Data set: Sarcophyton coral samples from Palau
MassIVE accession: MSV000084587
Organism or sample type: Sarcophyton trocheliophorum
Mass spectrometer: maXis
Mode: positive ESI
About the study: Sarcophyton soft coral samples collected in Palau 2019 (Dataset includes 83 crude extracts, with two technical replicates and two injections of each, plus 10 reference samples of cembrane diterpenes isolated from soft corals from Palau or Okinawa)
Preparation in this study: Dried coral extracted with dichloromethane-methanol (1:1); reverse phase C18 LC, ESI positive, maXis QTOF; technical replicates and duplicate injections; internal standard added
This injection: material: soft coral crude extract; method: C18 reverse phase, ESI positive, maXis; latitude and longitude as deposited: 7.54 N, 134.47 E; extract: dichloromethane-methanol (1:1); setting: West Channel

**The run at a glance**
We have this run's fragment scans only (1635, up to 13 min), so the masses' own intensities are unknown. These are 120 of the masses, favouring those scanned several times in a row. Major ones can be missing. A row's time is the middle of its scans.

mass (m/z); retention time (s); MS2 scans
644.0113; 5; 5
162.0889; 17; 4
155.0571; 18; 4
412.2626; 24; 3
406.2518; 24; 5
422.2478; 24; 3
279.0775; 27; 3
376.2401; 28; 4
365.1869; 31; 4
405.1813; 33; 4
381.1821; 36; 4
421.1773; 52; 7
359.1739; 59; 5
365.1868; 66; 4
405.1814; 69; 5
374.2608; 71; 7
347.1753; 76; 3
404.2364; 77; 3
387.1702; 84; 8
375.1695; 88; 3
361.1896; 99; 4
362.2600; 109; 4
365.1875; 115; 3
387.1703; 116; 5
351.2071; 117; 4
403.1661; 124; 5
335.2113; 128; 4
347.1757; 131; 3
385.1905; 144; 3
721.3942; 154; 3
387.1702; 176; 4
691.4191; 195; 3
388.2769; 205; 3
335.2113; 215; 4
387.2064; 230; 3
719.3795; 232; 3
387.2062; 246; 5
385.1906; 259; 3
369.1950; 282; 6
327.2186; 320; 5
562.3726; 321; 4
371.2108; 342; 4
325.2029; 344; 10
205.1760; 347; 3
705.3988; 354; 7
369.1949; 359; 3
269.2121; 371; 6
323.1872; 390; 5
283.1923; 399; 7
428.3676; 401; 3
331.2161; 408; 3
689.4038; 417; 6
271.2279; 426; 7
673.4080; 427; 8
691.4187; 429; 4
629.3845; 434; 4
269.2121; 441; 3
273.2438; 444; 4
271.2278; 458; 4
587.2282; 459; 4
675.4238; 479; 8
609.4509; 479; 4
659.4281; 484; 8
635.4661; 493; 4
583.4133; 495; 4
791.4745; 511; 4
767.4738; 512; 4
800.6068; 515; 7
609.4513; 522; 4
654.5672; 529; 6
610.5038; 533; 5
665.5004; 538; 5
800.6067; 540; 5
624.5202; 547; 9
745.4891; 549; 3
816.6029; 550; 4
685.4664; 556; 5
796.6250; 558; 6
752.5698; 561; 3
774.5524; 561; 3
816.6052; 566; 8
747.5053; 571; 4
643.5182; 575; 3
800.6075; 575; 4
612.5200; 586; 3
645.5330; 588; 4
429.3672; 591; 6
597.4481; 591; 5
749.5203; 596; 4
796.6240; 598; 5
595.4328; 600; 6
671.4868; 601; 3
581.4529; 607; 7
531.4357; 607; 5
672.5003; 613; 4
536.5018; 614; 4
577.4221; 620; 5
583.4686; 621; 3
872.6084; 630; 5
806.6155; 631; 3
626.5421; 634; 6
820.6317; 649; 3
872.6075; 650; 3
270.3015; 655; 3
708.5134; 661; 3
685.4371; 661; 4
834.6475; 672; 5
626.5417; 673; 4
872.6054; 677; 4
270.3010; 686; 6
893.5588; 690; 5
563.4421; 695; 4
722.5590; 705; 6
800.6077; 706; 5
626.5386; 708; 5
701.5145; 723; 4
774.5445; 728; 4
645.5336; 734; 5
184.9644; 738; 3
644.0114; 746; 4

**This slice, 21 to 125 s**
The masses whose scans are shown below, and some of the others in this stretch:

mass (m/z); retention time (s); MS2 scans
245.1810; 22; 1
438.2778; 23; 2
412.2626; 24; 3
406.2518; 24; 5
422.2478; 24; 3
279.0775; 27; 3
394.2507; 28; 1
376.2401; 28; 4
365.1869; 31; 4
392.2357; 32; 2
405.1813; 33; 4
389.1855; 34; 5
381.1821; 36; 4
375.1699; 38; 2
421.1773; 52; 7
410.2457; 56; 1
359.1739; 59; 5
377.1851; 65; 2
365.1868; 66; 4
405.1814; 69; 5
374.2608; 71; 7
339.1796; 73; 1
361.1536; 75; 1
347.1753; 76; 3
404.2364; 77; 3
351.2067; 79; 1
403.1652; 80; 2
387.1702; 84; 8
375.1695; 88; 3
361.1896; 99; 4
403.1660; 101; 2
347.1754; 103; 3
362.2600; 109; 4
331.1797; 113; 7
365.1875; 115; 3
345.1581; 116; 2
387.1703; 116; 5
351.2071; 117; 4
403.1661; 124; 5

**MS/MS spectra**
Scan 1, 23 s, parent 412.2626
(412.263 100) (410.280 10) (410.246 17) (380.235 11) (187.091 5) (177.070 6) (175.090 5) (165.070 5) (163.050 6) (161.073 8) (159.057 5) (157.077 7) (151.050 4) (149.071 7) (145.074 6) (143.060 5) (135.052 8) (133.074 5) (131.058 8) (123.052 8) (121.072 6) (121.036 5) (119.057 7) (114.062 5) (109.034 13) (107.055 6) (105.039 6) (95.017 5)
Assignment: Losses from the precursor: CH4O to 380.235. No formula scored well. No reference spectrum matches.

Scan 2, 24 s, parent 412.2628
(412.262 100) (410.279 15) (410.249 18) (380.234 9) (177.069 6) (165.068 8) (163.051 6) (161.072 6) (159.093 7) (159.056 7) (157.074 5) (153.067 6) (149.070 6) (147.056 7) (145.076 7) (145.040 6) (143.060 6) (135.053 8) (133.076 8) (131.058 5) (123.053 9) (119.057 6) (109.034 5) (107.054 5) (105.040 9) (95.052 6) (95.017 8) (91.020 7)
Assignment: No formula scored well. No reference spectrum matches.

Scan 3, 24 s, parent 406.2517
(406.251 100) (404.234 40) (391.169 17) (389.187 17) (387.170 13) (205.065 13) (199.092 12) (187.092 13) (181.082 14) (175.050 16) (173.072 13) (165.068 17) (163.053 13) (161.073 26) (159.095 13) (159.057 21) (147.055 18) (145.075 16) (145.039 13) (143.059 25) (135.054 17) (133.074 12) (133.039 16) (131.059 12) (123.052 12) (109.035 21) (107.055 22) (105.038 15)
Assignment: No formula scored well. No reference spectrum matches.

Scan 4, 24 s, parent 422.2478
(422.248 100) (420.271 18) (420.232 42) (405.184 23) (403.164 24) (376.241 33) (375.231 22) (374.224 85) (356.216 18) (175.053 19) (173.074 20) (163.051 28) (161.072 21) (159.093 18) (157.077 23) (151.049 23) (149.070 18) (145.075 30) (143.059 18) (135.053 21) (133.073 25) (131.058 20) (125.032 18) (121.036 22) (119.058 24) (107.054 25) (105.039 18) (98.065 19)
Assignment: Losses from the precursor: CH2O2 to 376.241. No formula scored well. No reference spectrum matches.

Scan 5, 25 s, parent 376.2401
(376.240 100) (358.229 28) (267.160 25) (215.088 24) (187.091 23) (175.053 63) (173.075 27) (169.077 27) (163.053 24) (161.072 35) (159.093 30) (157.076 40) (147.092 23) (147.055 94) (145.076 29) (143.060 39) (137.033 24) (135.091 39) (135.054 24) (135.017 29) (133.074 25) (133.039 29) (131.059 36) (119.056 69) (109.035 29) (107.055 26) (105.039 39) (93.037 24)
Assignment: Losses from the precursor: H2O to 358.229. No formula scored well. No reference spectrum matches.

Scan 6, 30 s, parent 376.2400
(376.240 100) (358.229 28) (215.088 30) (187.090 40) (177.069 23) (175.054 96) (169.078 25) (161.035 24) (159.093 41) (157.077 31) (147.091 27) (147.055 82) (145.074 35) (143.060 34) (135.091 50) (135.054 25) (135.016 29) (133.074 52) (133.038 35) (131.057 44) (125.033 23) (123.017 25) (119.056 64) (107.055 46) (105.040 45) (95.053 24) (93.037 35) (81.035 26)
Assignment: Losses from the precursor: H2O to 358.229. No formula scored well. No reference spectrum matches.

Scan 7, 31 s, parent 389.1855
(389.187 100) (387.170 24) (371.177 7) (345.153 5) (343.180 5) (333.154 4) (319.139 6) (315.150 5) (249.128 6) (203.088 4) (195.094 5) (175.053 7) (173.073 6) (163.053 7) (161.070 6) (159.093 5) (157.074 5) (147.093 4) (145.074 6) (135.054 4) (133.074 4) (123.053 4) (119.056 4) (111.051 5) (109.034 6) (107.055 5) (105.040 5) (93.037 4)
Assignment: Ion formula probably C24H25N2O3+. May be an in-source fragment.

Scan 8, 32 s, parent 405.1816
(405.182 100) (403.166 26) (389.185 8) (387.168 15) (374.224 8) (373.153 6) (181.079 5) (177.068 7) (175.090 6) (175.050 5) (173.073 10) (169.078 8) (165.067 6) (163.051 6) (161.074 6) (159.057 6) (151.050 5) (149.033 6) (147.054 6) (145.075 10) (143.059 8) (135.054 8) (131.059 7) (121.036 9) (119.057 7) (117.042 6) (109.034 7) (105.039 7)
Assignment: Ion formula probably C24H25N2O4+. A better scan would help confirm this.

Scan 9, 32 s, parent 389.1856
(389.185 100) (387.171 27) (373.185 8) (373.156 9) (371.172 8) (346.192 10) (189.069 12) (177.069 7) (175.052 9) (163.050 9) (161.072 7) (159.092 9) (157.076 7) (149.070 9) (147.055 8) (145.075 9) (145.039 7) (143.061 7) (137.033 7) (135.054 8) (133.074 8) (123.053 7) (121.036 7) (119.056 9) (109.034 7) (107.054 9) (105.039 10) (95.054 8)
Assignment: Ion formula probably C24H25N2O3+. May be an in-source fragment.

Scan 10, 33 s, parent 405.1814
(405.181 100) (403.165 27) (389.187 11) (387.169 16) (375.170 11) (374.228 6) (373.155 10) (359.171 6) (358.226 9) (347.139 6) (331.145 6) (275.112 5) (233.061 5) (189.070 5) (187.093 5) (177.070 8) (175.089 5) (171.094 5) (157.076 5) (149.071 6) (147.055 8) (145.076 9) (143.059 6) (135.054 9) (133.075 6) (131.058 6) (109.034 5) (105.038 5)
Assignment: Ion C24H25N2O4+, likely [M+H]+ of C24H24N2O4; structure open.

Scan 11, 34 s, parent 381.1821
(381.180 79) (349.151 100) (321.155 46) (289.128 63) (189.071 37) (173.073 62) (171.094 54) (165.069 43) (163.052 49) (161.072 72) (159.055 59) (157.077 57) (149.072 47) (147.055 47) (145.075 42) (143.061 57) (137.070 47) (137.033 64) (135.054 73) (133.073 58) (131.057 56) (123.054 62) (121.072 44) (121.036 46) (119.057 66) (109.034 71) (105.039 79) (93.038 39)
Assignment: Ion formula probably C22H25N2O4+.

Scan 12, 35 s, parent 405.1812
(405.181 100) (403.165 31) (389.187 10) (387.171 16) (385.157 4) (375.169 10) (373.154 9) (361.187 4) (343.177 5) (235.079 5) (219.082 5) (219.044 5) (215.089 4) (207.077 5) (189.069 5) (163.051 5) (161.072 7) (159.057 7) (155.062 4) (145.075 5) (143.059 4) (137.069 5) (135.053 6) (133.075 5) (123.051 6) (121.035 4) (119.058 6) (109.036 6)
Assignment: Ion formula probably C24H25N2O4+. A better scan would help confirm this.

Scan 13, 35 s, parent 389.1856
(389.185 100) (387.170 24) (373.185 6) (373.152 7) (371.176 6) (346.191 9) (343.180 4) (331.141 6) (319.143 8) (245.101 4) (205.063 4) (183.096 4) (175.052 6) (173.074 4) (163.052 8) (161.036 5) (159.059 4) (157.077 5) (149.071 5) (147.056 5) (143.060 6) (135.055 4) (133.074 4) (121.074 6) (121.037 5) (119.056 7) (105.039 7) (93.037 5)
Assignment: Ion formula probably C24H25N2O3+. May be an in-source fragment.

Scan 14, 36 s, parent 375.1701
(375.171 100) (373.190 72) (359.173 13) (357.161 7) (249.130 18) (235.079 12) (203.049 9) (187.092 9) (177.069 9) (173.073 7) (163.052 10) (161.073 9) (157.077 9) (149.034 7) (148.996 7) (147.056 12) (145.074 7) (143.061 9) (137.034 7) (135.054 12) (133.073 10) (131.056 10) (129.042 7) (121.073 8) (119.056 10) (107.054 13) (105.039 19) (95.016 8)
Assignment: Ion formula probably C23H23N2O3+. May be an in-source fragment.

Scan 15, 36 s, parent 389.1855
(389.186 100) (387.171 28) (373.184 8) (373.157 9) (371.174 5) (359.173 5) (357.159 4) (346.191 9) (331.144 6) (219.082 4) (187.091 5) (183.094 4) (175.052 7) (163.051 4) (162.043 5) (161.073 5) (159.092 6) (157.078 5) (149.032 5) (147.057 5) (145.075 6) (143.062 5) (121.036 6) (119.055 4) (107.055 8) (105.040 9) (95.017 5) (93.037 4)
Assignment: Losses from the precursor: H2O to 371.174, CH2O to 359.173, CH4O to 357.159. No formula scored well. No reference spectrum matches.

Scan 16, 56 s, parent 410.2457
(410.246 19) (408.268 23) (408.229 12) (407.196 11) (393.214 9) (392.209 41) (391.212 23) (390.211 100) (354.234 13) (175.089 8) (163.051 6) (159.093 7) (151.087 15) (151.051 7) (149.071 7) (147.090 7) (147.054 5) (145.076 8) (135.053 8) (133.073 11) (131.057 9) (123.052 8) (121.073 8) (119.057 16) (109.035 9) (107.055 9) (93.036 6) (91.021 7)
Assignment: By mass alone: 151.087 C8H11N2O+. No formula scored well. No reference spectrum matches.

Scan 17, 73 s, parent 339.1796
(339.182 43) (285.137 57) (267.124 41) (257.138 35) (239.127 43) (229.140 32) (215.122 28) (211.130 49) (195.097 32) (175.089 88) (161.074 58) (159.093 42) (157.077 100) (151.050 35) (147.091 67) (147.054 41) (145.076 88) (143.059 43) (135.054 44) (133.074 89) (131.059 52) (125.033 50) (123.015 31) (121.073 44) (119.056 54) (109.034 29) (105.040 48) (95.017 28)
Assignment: No formula scored well. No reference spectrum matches.

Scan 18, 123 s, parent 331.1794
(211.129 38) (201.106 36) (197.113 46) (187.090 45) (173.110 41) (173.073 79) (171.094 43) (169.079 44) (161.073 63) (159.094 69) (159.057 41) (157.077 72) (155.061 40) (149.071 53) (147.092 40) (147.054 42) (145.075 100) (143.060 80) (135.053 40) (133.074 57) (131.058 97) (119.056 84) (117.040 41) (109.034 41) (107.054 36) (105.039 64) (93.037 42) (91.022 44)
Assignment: No formula scored well. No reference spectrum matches.

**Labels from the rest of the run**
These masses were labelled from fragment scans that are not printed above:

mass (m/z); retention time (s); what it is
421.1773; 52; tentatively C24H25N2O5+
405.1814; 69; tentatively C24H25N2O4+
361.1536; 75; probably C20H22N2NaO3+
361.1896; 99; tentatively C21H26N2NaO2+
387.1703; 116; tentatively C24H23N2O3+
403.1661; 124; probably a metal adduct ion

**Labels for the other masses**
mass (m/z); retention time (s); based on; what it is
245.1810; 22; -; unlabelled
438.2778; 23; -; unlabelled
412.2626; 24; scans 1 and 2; unlabelled
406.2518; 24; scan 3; unlabelled
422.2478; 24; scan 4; unlabelled
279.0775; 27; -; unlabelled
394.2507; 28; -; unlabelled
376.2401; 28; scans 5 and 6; unlabelled
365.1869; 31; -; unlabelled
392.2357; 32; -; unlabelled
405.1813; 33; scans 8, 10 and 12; probably C24H24N2O4 [M+H]+
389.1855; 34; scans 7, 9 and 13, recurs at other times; tentatively C24H25N2O3+ (perhaps background, or a peak's tail)
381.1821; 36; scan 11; tentatively C22H25N2O4+
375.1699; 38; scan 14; tentatively C23H23N2O3+
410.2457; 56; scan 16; unlabelled
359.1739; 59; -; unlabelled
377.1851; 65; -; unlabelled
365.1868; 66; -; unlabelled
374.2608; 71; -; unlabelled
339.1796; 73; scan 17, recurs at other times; unlabelled (perhaps background, or a peak's tail)
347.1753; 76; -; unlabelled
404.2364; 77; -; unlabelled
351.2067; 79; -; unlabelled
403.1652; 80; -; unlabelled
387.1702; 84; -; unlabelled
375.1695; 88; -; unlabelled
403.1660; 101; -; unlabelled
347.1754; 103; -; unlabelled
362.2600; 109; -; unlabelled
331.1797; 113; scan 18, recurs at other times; unlabelled (perhaps background, or a peak's tail)
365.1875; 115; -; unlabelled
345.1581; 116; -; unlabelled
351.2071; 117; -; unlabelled